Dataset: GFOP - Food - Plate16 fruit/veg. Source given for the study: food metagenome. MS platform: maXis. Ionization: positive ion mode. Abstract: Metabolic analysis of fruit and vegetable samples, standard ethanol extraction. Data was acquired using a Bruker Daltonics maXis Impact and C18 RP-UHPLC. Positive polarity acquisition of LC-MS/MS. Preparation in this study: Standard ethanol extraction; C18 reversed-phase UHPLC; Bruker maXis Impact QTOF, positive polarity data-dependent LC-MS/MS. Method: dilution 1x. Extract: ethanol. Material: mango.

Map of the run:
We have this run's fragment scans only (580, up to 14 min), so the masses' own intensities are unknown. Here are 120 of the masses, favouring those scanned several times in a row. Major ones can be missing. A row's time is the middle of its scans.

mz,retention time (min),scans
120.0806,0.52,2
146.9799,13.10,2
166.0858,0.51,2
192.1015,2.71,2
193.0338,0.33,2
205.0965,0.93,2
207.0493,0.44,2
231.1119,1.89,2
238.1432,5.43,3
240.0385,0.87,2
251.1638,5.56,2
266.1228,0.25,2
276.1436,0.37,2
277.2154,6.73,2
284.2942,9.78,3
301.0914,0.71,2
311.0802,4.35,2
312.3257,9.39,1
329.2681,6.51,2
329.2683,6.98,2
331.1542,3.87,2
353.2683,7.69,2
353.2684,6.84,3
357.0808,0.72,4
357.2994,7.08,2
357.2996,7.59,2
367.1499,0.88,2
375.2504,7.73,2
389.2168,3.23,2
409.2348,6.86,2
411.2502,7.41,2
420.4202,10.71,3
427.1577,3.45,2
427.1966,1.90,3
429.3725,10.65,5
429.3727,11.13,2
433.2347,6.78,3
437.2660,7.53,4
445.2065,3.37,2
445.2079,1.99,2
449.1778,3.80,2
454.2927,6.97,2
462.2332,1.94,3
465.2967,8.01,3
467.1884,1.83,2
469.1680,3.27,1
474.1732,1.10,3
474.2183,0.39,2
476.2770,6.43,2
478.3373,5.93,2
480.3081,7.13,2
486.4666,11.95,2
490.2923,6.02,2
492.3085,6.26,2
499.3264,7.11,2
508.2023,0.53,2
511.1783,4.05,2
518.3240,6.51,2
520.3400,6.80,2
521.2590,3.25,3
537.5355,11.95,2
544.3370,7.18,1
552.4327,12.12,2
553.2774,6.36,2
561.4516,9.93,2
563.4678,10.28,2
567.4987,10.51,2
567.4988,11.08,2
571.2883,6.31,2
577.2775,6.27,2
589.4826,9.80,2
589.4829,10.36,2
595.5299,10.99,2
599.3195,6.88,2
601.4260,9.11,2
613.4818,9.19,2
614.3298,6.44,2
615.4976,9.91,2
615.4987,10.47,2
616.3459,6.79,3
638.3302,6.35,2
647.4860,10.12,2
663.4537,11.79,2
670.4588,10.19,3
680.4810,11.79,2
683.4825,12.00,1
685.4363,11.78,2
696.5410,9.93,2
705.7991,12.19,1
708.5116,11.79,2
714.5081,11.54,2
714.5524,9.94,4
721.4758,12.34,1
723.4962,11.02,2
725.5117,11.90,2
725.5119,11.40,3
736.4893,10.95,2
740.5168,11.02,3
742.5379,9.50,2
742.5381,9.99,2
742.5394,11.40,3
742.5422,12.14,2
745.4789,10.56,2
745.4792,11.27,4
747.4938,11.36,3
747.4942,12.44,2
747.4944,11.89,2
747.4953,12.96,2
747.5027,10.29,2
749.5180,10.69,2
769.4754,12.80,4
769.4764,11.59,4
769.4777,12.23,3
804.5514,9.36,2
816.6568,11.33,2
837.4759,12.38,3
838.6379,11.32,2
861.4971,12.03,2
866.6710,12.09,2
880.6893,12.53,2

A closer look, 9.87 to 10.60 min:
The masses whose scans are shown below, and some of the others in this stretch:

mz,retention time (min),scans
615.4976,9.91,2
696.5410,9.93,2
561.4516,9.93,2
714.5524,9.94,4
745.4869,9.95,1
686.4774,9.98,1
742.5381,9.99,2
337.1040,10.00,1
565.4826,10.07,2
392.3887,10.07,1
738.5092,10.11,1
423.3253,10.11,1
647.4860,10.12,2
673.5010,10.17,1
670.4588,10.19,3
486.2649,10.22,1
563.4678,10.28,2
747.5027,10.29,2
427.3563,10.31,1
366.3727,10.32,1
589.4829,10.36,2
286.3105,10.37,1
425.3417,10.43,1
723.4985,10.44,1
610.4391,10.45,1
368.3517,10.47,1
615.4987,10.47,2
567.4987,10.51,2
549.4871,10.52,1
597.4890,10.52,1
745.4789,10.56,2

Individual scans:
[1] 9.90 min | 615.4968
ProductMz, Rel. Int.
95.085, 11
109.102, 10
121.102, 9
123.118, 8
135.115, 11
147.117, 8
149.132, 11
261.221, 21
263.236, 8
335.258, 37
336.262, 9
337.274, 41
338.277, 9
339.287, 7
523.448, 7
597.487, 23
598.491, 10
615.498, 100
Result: Best ion formula, uncertain: C39H67O5+.
Annotated peaks: 95.085 C7H11+ | 121.102 C9H13+ | 147.117 C11H15+ | 149.132 C11H17+ | 261.221 C18H29O+ | 263.236 C18H31O+ | 335.258 C21H35O3+ | 337.274 C21H37O3+ | 339.287 C21H39O3+ | 523.448 C36H59O2+ loss of C3H8O3 | 597.487 C39H65O4+ loss of H2O | 615.498 precursor

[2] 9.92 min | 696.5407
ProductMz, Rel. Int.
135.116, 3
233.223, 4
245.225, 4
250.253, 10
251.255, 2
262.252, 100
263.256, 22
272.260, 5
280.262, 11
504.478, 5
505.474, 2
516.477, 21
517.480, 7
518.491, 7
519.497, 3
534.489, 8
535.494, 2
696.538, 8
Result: Ion C40H74NO8+, likely [M+H]+ of C40H73NO8; structure open.
Annotated peaks: 245.225 C18H29+ | 250.253 C17H32N+ | 262.252 C18H32N+ | 280.262 C18H34NO+ | 504.478 C33H62NO2+ loss of C7H12O6 | 516.477 C34H62NO2+ loss of C6H12O6 | 518.491 C34H64NO2+ loss of C6H10O6 | 534.489 C34H64NO3+ loss of C6H10O5 | 696.538 precursor

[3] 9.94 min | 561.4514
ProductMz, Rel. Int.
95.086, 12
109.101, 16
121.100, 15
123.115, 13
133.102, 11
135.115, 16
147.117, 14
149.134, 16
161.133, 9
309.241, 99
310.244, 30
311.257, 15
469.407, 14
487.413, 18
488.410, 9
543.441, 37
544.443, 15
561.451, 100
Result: Best ion formula, uncertain: C35H61O5+.
Annotated peaks: 95.086 C7H11+ | 109.101 C8H13+ | 133.102 C10H13+ | 147.117 C11H15+ | 161.133 C12H17+ | 309.241 C19H33O3+ | 311.257 C19H35O3+ | 487.413 C32H55O3+ loss of C3H6O2 | 543.441 C35H59O4+ loss of H2O | 561.451 precursor

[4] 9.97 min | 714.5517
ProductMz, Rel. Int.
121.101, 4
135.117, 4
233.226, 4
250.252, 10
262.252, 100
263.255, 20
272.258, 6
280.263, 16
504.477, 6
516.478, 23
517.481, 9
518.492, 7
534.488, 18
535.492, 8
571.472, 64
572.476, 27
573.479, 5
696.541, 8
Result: A weak lead: HexCer 34:2;O3, C40H75NO9, [M+H]+.
Annotated peaks: 121.101 C9H13+ | 135.117 C10H15+ | 233.226 C17H29+ | 250.252 C17H32N+ | 262.252 C18H32N+ | 272.258 C16H34NO2+ | 280.263 C18H34NO+ | 504.477 C33H62NO2+ | 516.478 C34H62NO2+ loss of C6H14O7 | 518.492 C34H64NO2+ loss of C6H12O7 | 534.488 C34H64NO3+ loss of C6H12O6 | 571.472 C37H63O4+ | 696.541 C40H74NO8+ loss of H2O

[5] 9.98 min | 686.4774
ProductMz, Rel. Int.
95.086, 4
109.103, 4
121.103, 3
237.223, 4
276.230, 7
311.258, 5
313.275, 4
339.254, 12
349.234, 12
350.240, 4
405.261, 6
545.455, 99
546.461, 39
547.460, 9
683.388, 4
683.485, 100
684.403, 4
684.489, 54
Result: Lipid: PE 32:3 (C37H68NO8P, [M+H]+).
Annotated peaks: 95.086 C7H11+ | 276.230 C18H30NO+ | 311.258 C19H35O3+ | 405.261 C24H37O5+ | 545.455 C35H61O4+ loss of C2H8NO4P

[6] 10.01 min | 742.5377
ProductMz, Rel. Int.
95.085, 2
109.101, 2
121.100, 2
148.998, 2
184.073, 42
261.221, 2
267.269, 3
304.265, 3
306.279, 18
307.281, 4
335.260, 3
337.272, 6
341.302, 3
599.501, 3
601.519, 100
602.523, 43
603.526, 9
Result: The ion is C41H77NO8P+. Likely class: Glycerophospholipids.
Annotated peaks: 184.073 C5H15NO4P+ | 306.279 C20H36NO+ | 337.272 C21H37O3+ | 601.519 C39H69O4+ loss of C2H8NO4P

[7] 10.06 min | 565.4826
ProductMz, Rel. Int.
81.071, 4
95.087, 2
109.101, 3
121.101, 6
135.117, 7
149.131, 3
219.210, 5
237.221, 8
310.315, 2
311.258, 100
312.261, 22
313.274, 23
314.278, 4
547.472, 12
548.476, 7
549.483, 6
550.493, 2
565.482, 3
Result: Ion C35H65O5+, likely [M+H]+ of C35H64O5; structure open. Likely class: Glycerolipids.
Annotated peaks: 121.101 C9H13+ | 135.117 C10H15+ | 219.210 C16H27+ | 237.221 C16H29O+ | 311.258 C19H35O3+ | 313.274 C19H37O3+ | 547.472 C35H63O4+ loss of H2O | 565.482 precursor

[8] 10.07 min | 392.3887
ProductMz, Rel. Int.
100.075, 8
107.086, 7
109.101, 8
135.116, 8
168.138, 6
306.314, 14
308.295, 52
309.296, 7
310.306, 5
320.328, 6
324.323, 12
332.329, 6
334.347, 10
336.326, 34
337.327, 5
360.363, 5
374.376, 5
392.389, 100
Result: Ion C26H50NO+; neutral C26H49NO, RDBE 3; structure open.
Annotated peaks: 100.075 C5H10NO+ | 107.086 C8H11+ | 109.101 C8H13+ | 135.116 C10H15+ | 168.138 C10H18NO+ | 306.314 C21H40N+ loss of C5H10O | 308.295 C20H38NO+ loss of C6H12 | 332.329 C23H42N+ loss of C3H8O | 334.347 C23H44N+ loss of C3H6O | 336.326 C22H42NO+ loss of C4H8 | 360.363 C25H46N+ loss of CH4O | 374.376 C26H48N+ loss of H2O | 392.389 precursor

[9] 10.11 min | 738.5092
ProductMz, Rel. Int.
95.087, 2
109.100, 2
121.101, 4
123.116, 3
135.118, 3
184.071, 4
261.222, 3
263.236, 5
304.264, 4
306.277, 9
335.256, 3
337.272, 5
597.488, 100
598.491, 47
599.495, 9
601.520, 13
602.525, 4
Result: Fragments are those of a phosphatidylethanolamine. Mass fits PE 36:5, C41H72NO8P, as [M+H]+. Only the total of carbons and double bonds is known.
Annotated peaks: 263.236 C18H31O+ | 306.277 C20H36NO+ | 337.272 C21H37O3+ | 597.488 C39H65O4+ loss of C2H8NO4P | 601.520 C39H69O4+ loss of C2H4NO4P

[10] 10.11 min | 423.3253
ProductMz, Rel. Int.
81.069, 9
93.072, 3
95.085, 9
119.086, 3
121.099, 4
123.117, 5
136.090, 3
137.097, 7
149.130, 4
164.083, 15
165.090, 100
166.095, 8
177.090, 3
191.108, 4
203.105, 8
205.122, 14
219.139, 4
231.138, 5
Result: Best ion formula, uncertain: C29H43O2+.
Annotated peaks: 81.069 C6H9+ | 95.085 C7H11+ | 123.117 C9H15+ | 137.097 C9H13O+ | 164.083 C10H12O2+• | 165.090 C10H13O2+ | 205.122 C13H17O2+ | 231.138 C15H19O2+ loss of C14H24
Chance of each structure: Vatiquinone, CC(C)=CCCC(C)=CCCC(C)=CCCC(C)(O)CCC1=C(C)C(=O)C(C)=C(C)C1=O as [M+H-H2O]+ (7%) | CC(C=CC1C(C)CCCC1(C)C)=CC=CC1(C)CCc2c(C)c(O)c(C)c(C)c2O1 as [M+H]+ (6%) | CC(C)=CCCC(C)=CCCC(C)=CC=CC1(C)CCc2c(C)c(O)c(C)c(C)c2O1 as [M+H]+ (in silico) (4%) | none of these (83%)

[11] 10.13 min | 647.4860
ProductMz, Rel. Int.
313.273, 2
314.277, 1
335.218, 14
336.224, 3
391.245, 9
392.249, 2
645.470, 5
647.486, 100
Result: Ion C37H68NaO7+, likely [M+Na]+ of C37H68O7; structure open.
Annotated peaks: 313.273 C19H37O3+ | 335.218 C18H32NaO4+ | 391.245 C21H36NaO5+ | 647.486 precursor

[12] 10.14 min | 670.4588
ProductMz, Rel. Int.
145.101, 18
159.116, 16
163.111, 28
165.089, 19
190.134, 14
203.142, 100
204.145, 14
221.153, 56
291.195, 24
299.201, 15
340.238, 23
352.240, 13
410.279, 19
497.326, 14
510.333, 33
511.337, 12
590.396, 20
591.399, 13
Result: Small ions: 145.101 C11H13+.

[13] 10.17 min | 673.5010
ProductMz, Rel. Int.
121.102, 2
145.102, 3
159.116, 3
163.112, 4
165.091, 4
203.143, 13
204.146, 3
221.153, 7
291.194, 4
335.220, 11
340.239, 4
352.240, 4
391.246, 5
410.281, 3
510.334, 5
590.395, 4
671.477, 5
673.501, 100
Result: Small ions: 163.112 C11H15O+, 159.116 C12H15+, 145.102 C11H13+, 121.102 C9H13+.

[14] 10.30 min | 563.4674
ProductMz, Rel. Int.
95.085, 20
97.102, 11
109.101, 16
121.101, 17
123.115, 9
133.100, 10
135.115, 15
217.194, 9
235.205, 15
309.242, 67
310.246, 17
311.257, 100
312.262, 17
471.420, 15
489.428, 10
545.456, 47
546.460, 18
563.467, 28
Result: Ion C35H63O5+, likely [M+H]+ of C35H62O5; structure open.
Annotated peaks: 95.085 C7H11+ | 97.102 C7H13+ | 109.101 C8H13+ | 121.101 C9H13+ | 217.194 C16H25+ | 235.205 C16H27O+ | 309.242 C19H33O3+ | 311.257 C19H35O3+ | 471.420 C32H55O2+ loss of C3H8O3 | 489.428 C32H57O3+ loss of C3H6O2 | 545.456 C35H61O4+ loss of H2O | 563.467 precursor

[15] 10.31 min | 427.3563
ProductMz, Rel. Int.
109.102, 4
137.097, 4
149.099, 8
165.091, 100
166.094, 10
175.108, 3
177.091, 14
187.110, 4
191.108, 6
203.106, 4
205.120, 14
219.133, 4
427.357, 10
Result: The ion is C29H47O2+.
Annotated peaks: 137.097 C9H13O+ | 165.091 C10H13O2+ | 177.091 C11H13O2+ | 203.106 C13H15O2+ | 427.357 precursor
Chance of each structure for C29H46O2 [M+H]+: CC(C)=CCCC(C)=CCCC(C)CCCC1(C)CCc2c(C)c(O)c(C)c(C)c2O1 (48%) | none of these (52%)

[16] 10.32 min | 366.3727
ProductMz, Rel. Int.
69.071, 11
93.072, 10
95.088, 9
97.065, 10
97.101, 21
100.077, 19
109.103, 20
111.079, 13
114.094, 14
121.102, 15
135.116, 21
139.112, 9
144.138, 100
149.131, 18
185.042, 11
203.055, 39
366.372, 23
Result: The ion is C24H48NO+. A better scan would help confirm this.
Annotated peaks: 97.065 C6H9O+ | 97.101 C7H13+ | 111.079 C7H11O+ | 121.102 C9H13+ | 135.116 C10H15+ | 139.112 C9H15O+ | 144.138 C8H18NO+ | 366.372 precursor

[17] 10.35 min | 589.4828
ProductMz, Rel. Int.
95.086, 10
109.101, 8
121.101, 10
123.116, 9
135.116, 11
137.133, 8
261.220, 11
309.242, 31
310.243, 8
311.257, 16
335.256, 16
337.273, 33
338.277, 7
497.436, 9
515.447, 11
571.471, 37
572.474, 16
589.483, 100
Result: The ion is C37H65O5+.
Annotated peaks: 95.086 C7H11+ | 109.101 C8H13+ | 121.101 C9H13+ | 123.116 C9H15+ | 135.116 C10H15+ | 137.133 C10H17+ | 261.220 C18H29O+ | 309.242 C19H33O3+ | 311.257 C19H35O3+ | 335.256 C21H35O3+ | 337.273 C21H37O3+ | 497.436 C34H57O2+ loss of C3H8O3 | 515.447 C34H59O3+ loss of C3H6O2 | 571.471 C37H63O4+ loss of H2O | 589.483 precursor

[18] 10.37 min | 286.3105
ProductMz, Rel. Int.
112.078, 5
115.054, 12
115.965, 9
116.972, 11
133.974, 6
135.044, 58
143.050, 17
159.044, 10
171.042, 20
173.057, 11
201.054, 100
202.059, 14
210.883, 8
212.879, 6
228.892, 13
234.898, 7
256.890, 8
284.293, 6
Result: Best ion formula, uncertain: C18H40NO+. This spectrum alone may not be enough to confirm it. Some main peaks are unassigned, so the spectrum may be mixed.

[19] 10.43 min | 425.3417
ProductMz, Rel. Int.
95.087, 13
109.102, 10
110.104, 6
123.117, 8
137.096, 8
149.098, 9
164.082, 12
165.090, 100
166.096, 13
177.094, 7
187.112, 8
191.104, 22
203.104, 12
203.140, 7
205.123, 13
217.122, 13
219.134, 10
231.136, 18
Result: Small ions: 137.096 C9H13O+, 123.117 C9H15+, 109.102 C8H13+.

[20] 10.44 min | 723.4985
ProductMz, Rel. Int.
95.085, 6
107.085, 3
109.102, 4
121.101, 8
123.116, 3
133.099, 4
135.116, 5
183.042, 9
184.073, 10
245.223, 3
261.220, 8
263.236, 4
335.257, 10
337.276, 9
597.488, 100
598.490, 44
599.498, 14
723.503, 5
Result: Ion C41H72O8P+, likely [M+H]+ of C41H71O8P; structure open.
Annotated peaks: 95.085 C7H11+ | 121.101 C9H13+ | 135.116 C10H15+ | 183.042 C5H12O5P+ | 261.220 C18H29O+ | 263.236 C18H31O+ | 335.257 C21H35O3+ | 597.488 C39H65O4+ loss of C2H7O4P | 723.503 precursor

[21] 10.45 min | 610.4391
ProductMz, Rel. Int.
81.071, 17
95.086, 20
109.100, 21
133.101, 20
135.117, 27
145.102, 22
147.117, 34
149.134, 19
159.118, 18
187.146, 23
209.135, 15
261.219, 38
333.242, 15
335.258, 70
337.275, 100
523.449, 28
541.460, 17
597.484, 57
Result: Small ions: 147.117 C11H15+, 135.117 C10H15+, 133.101 C10H13+, 109.100 C8H13+.

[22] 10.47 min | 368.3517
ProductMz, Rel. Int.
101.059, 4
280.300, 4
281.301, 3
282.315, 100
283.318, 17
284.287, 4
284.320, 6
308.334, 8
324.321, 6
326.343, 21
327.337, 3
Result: The ion is C23H46NO2+.
Annotated peaks: 280.300 C19H38N+ loss of C4H8O2 | 282.315 C19H40N+ loss of C4H6O2 | 326.343 C21H44NO+ loss of C2H2O

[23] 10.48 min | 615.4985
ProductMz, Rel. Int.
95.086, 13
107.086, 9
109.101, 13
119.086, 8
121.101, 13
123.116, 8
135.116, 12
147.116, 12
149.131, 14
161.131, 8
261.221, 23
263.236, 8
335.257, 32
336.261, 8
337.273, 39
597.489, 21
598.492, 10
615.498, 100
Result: Best ion formula, uncertain: C39H67O5+.
Annotated peaks: 95.086 C7H11+ | 107.086 C8H11+ | 109.101 C8H13+ | 119.086 C9H11+ | 121.101 C9H13+ | 123.116 C9H15+ | 135.116 C10H15+ | 147.116 C11H15+ | 149.131 C11H17+ | 261.221 C18H29O+ | 263.236 C18H31O+ | 335.257 C21H35O3+ | 337.273 C21H37O3+ | 597.489 C39H65O4+ loss of H2O | 615.498 precursor

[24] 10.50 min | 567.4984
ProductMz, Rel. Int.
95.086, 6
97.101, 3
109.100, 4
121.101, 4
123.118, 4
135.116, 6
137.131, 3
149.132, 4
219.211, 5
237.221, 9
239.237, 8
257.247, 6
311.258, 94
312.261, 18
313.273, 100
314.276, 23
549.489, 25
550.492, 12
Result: Ion C35H67O5+, likely [M+H]+ of C35H66O5; structure open.
Annotated peaks: 95.086 C7H11+ | 109.100 C8H13+ | 121.101 C9H13+ | 135.116 C10H15+ | 219.211 C16H27+ | 237.221 C16H29O+ | 239.237 C16H31O+ | 257.247 C16H33O2+ | 311.258 C19H35O3+ | 313.273 C19H37O3+ | 549.489 C35H65O4+ loss of H2O

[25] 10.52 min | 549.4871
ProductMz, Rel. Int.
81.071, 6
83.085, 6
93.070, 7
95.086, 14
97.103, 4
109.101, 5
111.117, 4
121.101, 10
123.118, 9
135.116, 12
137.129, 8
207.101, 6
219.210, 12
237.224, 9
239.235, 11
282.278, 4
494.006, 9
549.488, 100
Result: Comes out with scan 24, and the two masses fit one molecule, C35H66O5, as [M+H]+ there and [M+H-H2O]+ here. The ion is then C35H65O4+.
Annotated peaks: 83.085 C6H11+ | 93.070 C7H9+ | 95.086 C7H11+ | 109.101 C8H13+ | 111.117 C8H15+ | 121.101 C9H13+ | 135.116 C10H15+ | 207.101 C12H15O3+ | 219.210 C16H27+ | 549.488 precursor

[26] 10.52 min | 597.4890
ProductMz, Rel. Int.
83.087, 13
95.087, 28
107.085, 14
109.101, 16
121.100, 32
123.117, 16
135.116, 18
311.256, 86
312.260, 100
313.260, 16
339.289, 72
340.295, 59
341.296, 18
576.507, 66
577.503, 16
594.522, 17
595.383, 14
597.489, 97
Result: Small ions: 135.116 C10H15+, 123.117 C9H15+, 109.101 C8H13+, 107.085 C8H11+.

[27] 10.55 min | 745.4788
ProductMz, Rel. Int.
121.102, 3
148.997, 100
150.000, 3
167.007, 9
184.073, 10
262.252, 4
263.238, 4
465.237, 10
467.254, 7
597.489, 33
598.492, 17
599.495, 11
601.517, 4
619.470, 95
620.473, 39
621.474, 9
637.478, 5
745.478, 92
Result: Ion C41H71NaO8P+, likely [M+Na]+ of C41H71O8P; structure open.
Annotated peaks: 148.997 C2H7NaO4P+ | 167.007 C2H9NaO5P+ | 465.237 C23H39NaO6P+ | 597.489 C39H65O4+ loss of C2H6NaO4P | 637.478 C39H66NaO5+ loss of C2H5O3P | 745.478 precursor

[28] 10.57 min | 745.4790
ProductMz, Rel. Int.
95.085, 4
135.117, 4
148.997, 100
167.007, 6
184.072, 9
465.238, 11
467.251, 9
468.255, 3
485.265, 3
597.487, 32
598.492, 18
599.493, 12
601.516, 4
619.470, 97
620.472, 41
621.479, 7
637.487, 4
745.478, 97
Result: Ion C41H71NaO8P+, likely [M+Na]+ of C41H71O8P; structure open. Likely class: Glycerophospholipids.
Annotated peaks: 148.997 C2H7NaO4P+ | 167.007 C2H9NaO5P+ | 467.251 C23H41NaO6P+ | 745.478 precursor

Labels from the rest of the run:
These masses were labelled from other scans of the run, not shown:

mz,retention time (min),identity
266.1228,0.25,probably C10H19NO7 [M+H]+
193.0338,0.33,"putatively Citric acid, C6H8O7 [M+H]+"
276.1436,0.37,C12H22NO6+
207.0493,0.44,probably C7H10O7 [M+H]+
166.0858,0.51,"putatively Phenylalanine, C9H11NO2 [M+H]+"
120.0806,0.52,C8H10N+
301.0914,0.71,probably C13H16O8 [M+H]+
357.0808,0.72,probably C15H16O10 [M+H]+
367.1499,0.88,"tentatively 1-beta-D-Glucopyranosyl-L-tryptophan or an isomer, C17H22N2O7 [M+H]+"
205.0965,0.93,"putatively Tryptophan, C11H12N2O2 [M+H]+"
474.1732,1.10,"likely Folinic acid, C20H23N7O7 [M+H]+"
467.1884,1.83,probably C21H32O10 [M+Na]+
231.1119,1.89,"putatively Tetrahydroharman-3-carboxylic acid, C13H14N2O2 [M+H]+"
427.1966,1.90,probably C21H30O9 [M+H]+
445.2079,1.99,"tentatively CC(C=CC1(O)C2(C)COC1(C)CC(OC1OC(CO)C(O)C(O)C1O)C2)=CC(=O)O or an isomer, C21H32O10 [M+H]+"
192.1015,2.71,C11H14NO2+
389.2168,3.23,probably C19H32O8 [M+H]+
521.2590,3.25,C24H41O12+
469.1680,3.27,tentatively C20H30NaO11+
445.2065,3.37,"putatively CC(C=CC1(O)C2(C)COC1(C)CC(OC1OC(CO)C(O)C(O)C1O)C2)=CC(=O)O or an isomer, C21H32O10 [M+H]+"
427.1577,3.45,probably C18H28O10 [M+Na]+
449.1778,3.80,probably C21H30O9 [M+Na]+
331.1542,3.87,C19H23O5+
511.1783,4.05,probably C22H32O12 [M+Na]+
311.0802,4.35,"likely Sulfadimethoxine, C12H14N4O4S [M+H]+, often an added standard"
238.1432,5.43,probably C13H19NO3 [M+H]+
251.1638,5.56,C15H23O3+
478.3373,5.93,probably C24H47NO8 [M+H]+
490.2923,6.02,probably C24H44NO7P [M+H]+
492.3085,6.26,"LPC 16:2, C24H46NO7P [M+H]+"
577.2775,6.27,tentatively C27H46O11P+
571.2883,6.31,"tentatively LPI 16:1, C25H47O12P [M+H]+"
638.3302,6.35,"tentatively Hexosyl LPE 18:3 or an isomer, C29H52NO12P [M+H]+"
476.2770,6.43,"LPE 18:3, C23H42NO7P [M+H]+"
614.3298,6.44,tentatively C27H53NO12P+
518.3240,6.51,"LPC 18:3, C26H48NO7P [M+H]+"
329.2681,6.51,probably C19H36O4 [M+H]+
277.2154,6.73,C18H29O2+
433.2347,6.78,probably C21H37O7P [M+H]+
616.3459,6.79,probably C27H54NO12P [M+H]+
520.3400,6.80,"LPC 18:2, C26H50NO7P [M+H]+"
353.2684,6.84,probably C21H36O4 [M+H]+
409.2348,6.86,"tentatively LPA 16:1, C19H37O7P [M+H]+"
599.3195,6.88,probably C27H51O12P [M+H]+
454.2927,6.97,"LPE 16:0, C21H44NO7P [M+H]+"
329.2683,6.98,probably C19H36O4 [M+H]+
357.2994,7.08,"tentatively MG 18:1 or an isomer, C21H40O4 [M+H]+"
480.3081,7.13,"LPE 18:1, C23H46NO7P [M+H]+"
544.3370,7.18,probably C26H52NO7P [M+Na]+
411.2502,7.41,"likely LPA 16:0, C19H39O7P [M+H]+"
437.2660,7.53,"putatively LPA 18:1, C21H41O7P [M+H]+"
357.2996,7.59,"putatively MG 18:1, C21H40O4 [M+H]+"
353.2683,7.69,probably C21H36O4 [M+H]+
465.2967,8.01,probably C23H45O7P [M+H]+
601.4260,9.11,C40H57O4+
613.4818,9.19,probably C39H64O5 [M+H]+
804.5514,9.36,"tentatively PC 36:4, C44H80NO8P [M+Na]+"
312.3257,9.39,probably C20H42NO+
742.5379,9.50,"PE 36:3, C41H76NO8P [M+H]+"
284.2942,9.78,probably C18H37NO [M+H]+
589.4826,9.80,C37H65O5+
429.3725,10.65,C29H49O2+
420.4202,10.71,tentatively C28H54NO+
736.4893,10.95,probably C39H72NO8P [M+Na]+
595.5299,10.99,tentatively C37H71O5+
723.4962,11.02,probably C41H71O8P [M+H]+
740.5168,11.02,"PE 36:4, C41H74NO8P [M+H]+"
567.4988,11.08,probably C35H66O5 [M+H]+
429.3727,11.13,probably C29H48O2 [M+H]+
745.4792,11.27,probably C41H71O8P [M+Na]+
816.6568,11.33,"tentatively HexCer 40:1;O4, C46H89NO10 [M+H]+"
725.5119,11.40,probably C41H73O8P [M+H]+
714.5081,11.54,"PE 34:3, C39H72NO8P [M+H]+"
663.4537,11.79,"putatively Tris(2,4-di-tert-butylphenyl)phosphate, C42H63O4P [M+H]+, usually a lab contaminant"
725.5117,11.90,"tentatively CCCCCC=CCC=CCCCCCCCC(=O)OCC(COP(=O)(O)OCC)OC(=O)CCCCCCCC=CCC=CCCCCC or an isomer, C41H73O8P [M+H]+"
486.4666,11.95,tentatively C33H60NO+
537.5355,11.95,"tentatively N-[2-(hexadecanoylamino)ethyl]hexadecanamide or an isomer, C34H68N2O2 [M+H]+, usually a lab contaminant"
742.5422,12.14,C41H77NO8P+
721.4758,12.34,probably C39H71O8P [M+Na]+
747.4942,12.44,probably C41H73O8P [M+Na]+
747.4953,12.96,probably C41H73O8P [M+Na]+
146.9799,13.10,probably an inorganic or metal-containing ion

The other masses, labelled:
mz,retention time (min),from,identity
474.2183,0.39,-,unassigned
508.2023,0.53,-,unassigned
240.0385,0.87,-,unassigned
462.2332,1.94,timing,probably [M+NH4]+ of the molecule that gives 445.2079 (C21H32O10)
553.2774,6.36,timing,probably [M+H-H2O]+ of the molecule that gives 571.2883 (tentatively LPI 16:1)
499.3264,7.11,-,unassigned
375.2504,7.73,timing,probably [M+Na]+ of the molecule that gives 353.2683 (C21H36O4)
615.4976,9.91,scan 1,tentatively C39H67O5+
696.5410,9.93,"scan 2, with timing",probably [M+H-H2O]+ of the molecule that gives 714.5524 (tentatively HexCer 34:2;O3)
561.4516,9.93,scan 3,tentatively C35H61O5+
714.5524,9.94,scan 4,"tentatively HexCer 34:2;O3, C40H75NO9 [M+H]+"
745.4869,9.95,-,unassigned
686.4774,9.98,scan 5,"PE 32:3, C37H68NO8P [M+H]+"
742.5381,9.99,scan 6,C41H77NO8P+
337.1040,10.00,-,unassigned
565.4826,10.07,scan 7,probably C35H64O5 [M+H]+
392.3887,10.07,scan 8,C26H50NO+
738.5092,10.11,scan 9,"PE 36:5, C41H72NO8P [M+H]+"
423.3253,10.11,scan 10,tentatively C29H43O2+
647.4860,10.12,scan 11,probably C37H68O7 [M+Na]+
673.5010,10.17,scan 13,unassigned
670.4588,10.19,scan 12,unassigned
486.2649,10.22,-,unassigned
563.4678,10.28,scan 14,probably C35H62O5 [M+H]+
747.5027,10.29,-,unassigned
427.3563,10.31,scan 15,C29H47O2+
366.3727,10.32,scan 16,probably C24H48NO+
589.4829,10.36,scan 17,C37H65O5+
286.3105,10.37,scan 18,tentatively C18H40NO+ (the spectrum may be mixed)
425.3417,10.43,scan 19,unassigned
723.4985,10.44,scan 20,probably C41H71O8P [M+H]+
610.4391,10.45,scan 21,unassigned
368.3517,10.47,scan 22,C23H46NO2+
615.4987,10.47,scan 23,tentatively C39H67O5+
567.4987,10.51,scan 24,probably C35H66O5 [M+H]+
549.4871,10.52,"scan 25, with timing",probably [M+H-H2O]+ of the molecule that gives 567.4987 (C35H66O5)
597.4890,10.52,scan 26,unassigned
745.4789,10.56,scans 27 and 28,probably C41H71O8P [M+Na]+
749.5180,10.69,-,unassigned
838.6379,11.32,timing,probably [M+Na]+ of the molecule that gives 816.6568 (tentatively HexCer 40:1;O4)
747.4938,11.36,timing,probably [M+Na]+ of the molecule that gives 725.5119 (C41H73O8P)
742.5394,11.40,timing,probably [M+NH4]+ of the molecule that gives 725.5119 (C41H73O8P)
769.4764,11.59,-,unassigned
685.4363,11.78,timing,"probably [M+Na]+ of the molecule that gives 663.4537 (putatively Tris(2,4-di-tert-butylphenyl)phosphate), usually a lab contaminant"
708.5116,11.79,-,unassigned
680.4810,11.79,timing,"probably [M+NH4]+ of the molecule that gives 663.4537 (putatively Tris(2,4-di-tert-butylphenyl)phosphate), usually a lab contaminant"
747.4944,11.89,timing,probably [M+Na]+ of the molecule that gives 725.5117 (C41H73O8P)
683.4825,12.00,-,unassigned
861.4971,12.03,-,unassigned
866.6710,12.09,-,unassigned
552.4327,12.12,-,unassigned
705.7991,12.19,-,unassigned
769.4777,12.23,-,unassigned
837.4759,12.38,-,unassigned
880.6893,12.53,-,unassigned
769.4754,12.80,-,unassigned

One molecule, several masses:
- At 1.99 min, 2 masses probably come from one molecule, tentatively CC(C=CC1(O)C2(C)COC1(C)CC(OC1OC(CO)C(O)C(O)C1O)C2)=CC(=O)O or an isomer (C21H32O10): 445.2079 [M+H]+ and 462.2332 [M+NH4]+.
- At 6.31 min, 2 masses probably come from one molecule, tentatively LPI 16:1 (C25H47O12P): 571.2883 [M+H]+ and 553.2774 [M+H-H2O]+.
- At 7.69 min, 2 masses probably come from one molecule, C21H36O4: 353.2683 [M+H]+ and 375.2504 [M+Na]+.
- At 9.94 min, 2 masses probably come from one molecule, tentatively HexCer 34:2;O3 (C40H75NO9): 714.5524 [M+H]+ and 696.5410 [M+H-H2O]+.
- At 10.51 min, 2 masses probably come from one molecule, C35H66O5: 567.4987 [M+H]+ and 549.4871 [M+H-H2O]+.
- At 11.33 min, 2 masses probably come from one molecule, tentatively HexCer 40:1;O4 (C46H89NO10): 816.6568 [M+H]+ and 838.6379 [M+Na]+.
- At 11.40 min, 3 masses probably come from one molecule, C41H73O8P: 725.5119 [M+H]+, 747.4938 [M+Na]+ and 742.5394 [M+NH4]+.
- At 11.79 min, 3 masses probably come from one molecule, putatively Tris(2,4-di-tert-butylphenyl)phosphate (C42H63O4P), usually a lab contaminant: 663.4537 [M+H]+, 685.4363 [M+Na]+ and 680.4810 [M+NH4]+.
- At 11.90 min, 2 masses probably come from one molecule, tentatively CCCCCC=CCC=CCCCCCCCC(=O)OCC(COP(=O)(O)OCC)OC(=O)CCCCCCCC=CCC=CCCCCC or an isomer (C41H73O8P): 725.5117 [M+H]+ and 747.4944 [M+Na]+.